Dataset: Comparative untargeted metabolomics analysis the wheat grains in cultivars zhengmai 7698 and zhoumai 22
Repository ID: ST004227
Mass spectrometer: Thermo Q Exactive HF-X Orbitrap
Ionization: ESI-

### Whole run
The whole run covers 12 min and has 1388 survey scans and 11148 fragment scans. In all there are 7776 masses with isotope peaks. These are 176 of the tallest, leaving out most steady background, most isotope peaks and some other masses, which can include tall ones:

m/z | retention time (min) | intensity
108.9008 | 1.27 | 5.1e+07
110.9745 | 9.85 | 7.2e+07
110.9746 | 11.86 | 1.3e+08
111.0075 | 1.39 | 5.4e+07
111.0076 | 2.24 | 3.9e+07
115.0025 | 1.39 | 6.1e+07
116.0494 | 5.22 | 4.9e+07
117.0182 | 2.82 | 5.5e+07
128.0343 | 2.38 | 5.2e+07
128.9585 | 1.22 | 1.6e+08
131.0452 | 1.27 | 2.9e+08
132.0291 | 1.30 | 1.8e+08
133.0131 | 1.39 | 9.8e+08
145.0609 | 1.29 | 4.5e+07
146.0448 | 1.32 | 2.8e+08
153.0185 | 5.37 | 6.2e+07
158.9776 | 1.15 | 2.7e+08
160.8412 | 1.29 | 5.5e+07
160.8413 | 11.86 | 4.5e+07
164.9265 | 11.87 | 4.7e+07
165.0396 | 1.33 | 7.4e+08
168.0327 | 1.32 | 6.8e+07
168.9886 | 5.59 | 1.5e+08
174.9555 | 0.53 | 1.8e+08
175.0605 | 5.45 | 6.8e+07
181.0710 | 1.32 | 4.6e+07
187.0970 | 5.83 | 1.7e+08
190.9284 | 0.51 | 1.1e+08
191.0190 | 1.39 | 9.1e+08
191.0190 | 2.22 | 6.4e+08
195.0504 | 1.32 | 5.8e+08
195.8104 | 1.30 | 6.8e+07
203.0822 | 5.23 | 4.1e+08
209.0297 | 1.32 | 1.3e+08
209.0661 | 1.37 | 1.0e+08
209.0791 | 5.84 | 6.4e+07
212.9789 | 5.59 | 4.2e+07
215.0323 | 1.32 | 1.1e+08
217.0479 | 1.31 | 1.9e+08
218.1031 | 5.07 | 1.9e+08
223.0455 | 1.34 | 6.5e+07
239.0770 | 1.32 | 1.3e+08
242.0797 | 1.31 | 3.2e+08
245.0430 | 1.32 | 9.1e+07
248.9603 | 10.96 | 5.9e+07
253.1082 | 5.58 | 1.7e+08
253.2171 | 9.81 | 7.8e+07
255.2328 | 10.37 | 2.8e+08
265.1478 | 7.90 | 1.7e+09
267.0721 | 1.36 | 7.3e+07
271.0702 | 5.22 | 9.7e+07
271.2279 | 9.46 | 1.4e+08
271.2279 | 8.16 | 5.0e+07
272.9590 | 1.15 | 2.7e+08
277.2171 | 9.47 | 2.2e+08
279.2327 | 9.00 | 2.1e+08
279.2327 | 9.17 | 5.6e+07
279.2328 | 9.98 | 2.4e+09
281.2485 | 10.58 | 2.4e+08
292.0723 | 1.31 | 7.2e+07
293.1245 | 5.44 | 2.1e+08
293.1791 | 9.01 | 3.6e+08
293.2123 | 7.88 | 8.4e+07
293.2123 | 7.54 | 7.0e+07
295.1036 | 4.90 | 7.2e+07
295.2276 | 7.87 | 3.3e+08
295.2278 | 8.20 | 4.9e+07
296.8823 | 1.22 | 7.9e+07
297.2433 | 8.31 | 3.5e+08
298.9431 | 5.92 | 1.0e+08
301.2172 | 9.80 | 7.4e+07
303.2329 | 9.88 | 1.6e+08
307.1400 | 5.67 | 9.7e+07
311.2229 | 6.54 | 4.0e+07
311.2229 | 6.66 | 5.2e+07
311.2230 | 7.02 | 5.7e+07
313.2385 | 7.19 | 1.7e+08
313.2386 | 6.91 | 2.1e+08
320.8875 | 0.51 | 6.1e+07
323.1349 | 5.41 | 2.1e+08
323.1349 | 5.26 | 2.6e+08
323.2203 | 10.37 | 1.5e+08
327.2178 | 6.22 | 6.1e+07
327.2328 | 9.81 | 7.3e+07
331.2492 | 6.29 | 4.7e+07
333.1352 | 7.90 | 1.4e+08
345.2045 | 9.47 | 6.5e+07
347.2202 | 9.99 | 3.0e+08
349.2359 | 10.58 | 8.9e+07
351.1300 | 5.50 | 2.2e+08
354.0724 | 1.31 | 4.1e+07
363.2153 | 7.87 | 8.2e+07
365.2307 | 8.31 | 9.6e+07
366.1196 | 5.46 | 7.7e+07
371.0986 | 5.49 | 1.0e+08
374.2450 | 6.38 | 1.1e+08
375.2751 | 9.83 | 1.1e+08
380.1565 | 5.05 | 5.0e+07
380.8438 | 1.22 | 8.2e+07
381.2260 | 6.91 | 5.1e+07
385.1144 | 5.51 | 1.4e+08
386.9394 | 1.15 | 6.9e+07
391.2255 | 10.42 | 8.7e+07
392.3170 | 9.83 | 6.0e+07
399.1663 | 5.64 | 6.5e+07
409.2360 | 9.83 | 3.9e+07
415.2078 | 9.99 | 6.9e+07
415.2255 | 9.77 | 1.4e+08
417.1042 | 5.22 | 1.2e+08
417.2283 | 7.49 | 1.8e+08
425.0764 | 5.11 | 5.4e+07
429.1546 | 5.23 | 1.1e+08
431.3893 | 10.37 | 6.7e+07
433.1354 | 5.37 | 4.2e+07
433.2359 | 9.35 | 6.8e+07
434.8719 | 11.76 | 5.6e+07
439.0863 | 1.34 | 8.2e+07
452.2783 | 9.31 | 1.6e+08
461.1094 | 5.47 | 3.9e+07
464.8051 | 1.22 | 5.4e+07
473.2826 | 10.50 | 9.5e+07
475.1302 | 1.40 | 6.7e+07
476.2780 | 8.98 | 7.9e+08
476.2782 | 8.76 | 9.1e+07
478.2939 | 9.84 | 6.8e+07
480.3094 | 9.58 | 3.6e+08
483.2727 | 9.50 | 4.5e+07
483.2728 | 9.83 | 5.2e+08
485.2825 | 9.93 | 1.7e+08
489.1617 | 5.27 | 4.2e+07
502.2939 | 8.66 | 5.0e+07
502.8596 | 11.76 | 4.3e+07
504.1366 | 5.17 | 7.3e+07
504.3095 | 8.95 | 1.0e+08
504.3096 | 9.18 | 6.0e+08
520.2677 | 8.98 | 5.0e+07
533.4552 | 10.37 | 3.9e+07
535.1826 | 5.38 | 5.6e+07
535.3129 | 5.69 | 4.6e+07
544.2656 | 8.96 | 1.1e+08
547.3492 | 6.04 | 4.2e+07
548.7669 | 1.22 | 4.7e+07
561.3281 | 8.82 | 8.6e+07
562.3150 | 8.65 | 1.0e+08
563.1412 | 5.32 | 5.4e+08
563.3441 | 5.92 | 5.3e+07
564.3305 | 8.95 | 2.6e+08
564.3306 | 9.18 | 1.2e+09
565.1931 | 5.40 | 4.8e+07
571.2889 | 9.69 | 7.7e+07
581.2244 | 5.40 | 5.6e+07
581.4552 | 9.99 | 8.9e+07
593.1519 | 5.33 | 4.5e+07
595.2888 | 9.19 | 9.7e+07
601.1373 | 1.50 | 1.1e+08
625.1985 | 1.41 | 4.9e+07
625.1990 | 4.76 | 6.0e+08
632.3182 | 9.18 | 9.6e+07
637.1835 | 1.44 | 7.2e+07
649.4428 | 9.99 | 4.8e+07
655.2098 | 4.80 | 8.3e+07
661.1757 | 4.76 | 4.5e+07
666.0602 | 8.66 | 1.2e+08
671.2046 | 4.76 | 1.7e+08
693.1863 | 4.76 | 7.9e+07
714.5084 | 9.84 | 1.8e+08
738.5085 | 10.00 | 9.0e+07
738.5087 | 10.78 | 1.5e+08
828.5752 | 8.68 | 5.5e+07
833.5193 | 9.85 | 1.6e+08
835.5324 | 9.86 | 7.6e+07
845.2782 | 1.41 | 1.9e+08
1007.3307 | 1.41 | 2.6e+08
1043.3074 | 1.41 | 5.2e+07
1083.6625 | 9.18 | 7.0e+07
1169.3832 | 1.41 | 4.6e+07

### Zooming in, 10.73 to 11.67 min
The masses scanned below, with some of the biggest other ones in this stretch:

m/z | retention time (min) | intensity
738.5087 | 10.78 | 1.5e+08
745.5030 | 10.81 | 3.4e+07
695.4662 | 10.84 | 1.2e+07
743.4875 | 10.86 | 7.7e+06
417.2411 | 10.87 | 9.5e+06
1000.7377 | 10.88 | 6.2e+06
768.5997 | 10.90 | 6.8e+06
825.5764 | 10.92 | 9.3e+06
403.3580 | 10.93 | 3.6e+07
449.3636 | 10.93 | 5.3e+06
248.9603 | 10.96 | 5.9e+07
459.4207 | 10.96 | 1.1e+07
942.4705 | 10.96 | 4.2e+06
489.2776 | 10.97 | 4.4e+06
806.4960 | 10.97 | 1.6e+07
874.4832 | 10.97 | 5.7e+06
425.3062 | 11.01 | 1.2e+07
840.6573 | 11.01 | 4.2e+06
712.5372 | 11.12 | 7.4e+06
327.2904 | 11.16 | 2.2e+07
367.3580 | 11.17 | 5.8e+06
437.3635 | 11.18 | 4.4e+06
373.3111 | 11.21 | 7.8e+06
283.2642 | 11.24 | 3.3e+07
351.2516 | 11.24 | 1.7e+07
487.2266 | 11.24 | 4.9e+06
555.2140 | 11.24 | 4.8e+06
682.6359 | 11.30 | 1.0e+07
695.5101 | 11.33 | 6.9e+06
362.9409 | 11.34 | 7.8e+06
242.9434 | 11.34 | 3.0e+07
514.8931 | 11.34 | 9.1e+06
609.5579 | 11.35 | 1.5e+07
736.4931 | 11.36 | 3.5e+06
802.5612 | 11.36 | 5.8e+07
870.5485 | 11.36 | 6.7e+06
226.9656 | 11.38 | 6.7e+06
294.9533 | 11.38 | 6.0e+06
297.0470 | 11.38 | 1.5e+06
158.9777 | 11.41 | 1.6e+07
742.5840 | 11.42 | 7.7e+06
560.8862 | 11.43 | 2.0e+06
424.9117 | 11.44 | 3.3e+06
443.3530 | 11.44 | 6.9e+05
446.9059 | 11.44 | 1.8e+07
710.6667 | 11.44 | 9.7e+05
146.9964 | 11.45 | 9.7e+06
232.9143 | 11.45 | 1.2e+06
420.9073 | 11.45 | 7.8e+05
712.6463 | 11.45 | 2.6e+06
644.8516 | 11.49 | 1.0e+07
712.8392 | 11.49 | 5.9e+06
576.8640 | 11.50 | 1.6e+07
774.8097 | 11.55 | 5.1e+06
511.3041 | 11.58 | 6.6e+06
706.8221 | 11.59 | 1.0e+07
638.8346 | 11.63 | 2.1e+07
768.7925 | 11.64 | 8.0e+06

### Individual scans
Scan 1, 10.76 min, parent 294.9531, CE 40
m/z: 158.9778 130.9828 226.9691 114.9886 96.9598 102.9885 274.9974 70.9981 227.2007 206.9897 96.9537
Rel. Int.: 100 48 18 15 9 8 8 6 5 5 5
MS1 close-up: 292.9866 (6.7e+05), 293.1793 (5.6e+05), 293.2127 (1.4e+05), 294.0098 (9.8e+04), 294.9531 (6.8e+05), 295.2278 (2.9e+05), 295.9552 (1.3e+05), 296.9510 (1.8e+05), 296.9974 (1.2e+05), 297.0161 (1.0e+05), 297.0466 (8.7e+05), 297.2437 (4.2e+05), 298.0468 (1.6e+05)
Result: Reads as inorganic or metal-containing ion. Estimated probability 0.80.

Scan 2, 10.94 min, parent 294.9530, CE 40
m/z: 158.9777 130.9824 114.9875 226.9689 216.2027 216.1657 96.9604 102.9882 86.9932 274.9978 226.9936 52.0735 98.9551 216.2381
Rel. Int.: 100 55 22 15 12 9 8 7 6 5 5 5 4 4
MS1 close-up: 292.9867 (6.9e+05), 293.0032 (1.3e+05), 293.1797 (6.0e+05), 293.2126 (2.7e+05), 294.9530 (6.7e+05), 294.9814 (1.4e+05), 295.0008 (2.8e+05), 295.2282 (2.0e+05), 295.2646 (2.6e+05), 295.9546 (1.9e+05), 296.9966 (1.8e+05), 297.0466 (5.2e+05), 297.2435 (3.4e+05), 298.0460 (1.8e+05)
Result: Reads as inorganic or metal-containing ion. Estimated probability 0.80. The spectrum may be mixed.

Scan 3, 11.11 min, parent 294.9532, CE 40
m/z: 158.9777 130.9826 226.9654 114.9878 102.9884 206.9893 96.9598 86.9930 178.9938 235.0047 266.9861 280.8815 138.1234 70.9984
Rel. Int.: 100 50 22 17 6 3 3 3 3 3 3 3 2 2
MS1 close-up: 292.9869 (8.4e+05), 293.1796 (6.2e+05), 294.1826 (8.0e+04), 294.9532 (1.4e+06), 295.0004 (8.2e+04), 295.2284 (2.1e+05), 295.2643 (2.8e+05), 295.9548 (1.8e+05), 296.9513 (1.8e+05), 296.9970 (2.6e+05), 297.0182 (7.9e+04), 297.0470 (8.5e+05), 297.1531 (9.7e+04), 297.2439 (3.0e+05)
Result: Reads as inorganic or metal-containing ion. Estimated probability 0.80.

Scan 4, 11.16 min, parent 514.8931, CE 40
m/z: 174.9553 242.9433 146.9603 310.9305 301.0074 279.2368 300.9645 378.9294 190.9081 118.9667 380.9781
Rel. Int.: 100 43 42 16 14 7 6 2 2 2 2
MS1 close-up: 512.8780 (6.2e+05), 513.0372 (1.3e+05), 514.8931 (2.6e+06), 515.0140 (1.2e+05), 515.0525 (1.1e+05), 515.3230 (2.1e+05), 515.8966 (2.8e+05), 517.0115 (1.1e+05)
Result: Reads as inorganic or metal-containing ion. This scan alone may not settle the call. Estimated probability 0.78.

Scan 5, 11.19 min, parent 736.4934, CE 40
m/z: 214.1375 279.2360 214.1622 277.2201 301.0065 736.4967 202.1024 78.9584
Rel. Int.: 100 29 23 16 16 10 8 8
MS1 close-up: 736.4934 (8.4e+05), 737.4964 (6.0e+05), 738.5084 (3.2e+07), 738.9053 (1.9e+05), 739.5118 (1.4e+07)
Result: Ion formula C41H71NO8P-; adduct and structure open. This scan alone may not settle the call.

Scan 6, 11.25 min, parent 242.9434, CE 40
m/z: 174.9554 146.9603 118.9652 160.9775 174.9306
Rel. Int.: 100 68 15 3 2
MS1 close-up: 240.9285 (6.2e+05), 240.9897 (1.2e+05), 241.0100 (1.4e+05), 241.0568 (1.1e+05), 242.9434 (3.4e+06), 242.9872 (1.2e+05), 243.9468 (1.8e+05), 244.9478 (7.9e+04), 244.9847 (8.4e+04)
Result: Reads as inorganic or metal-containing ion. This scan alone may not settle the call. Estimated probability 0.78.

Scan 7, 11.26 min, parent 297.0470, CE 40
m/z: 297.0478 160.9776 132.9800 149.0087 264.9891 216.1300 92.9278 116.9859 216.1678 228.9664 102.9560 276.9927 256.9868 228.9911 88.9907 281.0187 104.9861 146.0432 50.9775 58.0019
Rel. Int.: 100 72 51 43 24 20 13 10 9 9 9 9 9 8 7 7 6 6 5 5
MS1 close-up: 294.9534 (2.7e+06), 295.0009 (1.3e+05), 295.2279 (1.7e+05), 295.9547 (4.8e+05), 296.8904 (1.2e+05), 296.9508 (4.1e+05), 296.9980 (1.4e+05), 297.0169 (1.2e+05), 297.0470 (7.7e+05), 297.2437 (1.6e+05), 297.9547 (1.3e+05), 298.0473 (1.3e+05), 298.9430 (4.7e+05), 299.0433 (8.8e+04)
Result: Reads as inorganic or metal-containing ion. This scan alone may not settle the call. Estimated probability 0.78. The spectrum may be mixed.

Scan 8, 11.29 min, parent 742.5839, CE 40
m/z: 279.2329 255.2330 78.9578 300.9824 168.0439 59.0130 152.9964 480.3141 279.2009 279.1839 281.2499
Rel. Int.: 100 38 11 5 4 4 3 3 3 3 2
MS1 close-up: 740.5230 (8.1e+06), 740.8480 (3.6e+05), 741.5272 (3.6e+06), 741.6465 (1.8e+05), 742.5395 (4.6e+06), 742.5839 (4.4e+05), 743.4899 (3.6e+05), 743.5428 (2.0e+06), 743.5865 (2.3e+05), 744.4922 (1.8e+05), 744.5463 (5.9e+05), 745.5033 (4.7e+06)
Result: Tentative composition C42H80NO9-. The spectrum may be mixed.

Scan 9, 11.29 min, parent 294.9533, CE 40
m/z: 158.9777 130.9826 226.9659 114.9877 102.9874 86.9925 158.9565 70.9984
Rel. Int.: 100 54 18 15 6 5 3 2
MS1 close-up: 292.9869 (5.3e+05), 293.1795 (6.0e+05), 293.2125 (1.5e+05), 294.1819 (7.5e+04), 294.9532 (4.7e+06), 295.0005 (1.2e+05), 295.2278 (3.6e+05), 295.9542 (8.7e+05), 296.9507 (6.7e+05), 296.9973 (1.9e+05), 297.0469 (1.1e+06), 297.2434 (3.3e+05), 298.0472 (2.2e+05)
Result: Reads as inorganic or metal-containing ion. Estimated probability 0.80.

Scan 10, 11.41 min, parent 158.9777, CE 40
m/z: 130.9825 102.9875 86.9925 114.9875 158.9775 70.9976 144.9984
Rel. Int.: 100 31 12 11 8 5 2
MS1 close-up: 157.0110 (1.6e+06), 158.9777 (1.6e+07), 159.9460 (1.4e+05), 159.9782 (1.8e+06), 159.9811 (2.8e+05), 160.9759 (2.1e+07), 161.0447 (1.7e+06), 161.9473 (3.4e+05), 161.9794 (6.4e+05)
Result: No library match. No confident formula. Neutral losses: CO to 130.9825, CO2 to 114.9875.

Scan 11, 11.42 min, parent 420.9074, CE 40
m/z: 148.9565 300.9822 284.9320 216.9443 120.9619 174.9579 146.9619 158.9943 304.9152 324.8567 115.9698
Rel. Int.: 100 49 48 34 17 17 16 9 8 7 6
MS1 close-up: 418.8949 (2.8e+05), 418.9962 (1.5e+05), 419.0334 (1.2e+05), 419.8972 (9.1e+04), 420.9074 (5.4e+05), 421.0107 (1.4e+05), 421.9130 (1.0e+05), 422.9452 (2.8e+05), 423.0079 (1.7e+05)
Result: Reads as inorganic or metal-containing ion. Estimated probability 0.80.

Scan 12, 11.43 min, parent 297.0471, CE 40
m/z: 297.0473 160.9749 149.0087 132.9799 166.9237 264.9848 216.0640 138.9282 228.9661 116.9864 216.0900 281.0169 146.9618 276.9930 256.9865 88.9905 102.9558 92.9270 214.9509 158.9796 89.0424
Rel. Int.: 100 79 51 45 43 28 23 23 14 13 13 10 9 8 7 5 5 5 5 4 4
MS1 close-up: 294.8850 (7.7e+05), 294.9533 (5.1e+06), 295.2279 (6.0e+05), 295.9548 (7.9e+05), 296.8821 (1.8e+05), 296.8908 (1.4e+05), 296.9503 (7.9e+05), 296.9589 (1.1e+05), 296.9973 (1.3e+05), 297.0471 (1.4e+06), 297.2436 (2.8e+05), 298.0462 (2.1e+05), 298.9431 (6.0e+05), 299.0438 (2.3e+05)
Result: Reads as inorganic or metal-containing ion. Estimated probability 0.80. The spectrum may be mixed.

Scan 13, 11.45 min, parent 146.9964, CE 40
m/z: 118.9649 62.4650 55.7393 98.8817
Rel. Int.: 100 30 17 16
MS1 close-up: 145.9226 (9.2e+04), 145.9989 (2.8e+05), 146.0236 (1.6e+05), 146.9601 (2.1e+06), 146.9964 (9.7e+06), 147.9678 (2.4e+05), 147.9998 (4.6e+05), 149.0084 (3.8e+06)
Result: Tentative composition C4H4ClN2O2-. This scan alone may not settle the call. Estimated probability 0.81.
Assigned peaks: 118.9649 C2ClN2O2- (C2H4 lost)

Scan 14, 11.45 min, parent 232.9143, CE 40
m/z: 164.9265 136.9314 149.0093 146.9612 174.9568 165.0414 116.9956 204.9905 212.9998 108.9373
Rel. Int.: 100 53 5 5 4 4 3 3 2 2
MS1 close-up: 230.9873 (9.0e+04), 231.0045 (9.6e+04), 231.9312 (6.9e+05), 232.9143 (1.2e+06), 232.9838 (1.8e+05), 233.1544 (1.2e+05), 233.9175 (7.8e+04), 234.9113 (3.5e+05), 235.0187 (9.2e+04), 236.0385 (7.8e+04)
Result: Reads as inorganic or metal-containing ion. Estimated probability 0.80.

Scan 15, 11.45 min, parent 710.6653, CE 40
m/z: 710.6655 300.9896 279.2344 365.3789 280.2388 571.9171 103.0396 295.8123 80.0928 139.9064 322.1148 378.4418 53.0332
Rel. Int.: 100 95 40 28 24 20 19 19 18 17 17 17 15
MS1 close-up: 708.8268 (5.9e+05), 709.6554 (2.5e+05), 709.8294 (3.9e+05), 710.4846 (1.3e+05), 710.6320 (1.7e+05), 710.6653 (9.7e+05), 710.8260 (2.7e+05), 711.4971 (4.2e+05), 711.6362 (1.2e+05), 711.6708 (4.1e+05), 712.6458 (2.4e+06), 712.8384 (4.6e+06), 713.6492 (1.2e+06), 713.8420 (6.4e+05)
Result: Tentative composition C44H88NO5-. This scan alone may not settle the call. Much of the strong signal is not assigned to this ion.

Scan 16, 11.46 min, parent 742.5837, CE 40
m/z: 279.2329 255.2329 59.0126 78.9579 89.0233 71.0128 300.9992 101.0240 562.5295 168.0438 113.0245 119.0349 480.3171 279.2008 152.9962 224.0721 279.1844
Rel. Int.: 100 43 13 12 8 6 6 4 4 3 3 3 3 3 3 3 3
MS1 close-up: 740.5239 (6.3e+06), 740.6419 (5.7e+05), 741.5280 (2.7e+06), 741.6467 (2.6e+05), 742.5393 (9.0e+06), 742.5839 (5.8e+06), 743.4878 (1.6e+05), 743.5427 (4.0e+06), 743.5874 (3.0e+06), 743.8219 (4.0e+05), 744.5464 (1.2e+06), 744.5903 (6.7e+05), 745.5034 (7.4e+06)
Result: Tentative composition C42H80NO9-. The spectrum may be mixed.

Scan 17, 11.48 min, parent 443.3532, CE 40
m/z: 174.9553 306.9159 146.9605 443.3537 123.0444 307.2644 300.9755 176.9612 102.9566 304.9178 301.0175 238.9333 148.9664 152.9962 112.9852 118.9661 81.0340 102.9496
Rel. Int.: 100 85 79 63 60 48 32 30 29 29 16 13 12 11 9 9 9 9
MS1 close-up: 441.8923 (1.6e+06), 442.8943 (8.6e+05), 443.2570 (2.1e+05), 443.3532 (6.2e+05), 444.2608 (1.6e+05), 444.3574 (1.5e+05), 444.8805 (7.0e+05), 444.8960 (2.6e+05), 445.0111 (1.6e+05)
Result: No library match. No confident formula. The spectrum may be mixed.

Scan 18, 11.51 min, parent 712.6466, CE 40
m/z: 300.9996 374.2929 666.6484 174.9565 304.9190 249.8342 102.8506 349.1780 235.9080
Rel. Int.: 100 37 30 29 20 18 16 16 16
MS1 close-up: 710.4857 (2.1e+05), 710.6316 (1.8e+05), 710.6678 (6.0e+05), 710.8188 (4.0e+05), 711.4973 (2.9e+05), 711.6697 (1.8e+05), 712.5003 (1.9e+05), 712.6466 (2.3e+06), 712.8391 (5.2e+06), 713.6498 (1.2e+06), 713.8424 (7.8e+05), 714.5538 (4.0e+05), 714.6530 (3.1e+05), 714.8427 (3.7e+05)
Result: Tentative composition C43H86NO6-. The spectrum may be mixed.

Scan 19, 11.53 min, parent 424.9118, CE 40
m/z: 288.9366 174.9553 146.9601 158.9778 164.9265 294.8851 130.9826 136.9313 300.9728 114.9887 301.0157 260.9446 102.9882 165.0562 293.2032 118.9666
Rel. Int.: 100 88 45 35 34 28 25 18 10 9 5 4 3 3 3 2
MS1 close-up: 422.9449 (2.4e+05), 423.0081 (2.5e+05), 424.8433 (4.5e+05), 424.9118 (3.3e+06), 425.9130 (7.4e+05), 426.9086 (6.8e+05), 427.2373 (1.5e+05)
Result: Reads as inorganic or metal-containing ion. Estimated probability 0.80.

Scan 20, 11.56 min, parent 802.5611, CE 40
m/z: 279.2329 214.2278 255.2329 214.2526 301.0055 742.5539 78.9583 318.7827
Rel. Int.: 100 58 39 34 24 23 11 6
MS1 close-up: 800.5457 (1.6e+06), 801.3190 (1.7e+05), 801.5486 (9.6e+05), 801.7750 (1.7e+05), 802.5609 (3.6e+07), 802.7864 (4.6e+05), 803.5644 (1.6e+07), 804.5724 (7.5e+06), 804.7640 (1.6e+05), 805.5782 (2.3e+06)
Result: Ion formula C43H81NO10P-; adduct and structure open.

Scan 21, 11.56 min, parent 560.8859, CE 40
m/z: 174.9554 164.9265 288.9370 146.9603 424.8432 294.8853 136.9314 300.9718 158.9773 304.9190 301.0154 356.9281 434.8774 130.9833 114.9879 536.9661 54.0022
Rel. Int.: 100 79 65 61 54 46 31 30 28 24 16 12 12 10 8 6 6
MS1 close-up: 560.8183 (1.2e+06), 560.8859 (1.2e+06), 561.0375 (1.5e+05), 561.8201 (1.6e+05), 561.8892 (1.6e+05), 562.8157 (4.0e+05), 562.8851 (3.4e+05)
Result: Reads as inorganic or metal-containing ion. Estimated probability 0.80. The spectrum may be mixed.

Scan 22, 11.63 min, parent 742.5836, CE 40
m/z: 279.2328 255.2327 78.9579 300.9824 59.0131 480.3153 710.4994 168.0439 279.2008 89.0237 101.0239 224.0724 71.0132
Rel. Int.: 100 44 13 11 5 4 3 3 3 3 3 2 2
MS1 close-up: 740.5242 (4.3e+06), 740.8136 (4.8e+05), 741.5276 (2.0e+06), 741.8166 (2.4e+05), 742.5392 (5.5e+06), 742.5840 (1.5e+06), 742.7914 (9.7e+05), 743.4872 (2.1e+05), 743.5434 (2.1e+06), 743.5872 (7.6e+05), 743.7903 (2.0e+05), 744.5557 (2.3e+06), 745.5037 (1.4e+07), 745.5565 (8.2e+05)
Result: Tentative composition C42H80NO9-. The spectrum may be mixed.

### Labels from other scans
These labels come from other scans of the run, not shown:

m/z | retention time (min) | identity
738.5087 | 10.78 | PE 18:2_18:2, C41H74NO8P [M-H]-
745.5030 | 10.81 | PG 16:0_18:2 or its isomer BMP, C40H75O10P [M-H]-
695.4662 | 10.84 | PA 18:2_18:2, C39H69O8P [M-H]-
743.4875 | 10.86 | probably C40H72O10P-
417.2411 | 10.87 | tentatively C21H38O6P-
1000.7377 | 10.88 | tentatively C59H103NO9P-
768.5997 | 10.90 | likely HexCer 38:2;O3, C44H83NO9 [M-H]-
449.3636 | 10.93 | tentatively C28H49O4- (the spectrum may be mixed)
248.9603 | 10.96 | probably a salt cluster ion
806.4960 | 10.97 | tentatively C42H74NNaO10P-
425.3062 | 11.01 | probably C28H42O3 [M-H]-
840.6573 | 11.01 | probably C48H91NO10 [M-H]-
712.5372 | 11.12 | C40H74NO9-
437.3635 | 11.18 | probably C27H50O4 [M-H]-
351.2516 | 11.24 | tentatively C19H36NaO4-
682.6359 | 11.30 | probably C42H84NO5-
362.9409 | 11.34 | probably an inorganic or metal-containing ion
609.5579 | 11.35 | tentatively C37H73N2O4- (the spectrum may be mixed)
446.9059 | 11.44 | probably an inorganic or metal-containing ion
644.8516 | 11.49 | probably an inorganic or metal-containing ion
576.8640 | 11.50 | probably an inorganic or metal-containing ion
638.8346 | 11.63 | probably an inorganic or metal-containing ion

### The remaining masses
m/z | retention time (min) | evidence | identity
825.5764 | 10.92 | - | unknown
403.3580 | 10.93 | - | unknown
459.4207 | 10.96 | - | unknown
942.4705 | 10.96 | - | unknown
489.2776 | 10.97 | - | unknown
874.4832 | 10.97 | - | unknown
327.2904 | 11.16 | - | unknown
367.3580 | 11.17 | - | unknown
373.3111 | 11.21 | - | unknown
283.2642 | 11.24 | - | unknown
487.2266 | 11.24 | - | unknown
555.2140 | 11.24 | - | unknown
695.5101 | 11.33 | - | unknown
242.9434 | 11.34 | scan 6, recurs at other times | probably an inorganic or metal-containing ion (perhaps background, or a peak's tail)
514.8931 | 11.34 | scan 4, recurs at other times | probably an inorganic or metal-containing ion (perhaps background, or a peak's tail)
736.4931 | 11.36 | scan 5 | probably C41H71NO8P-
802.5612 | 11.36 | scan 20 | probably C43H81NO10P-
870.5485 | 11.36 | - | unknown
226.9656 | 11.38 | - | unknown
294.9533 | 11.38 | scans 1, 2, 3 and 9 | probably an inorganic or metal-containing ion
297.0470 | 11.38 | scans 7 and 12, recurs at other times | probably an inorganic or metal-containing ion (perhaps background, or a peak's tail)
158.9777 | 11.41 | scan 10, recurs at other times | unknown (perhaps background, or a peak's tail)
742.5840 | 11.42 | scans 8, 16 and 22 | tentatively C42H80NO9- (the spectrum may be mixed)
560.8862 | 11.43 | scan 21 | probably an inorganic or metal-containing ion
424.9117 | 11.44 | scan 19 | probably an inorganic or metal-containing ion
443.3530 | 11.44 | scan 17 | unknown
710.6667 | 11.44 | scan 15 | tentatively C44H88NO5- (the spectrum may be mixed)
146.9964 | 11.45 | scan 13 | tentatively C4H4ClN2O2-
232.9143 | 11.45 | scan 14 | probably an inorganic or metal-containing ion
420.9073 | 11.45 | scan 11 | probably an inorganic or metal-containing ion
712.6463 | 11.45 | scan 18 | tentatively C43H86NO6- (the spectrum may be mixed)
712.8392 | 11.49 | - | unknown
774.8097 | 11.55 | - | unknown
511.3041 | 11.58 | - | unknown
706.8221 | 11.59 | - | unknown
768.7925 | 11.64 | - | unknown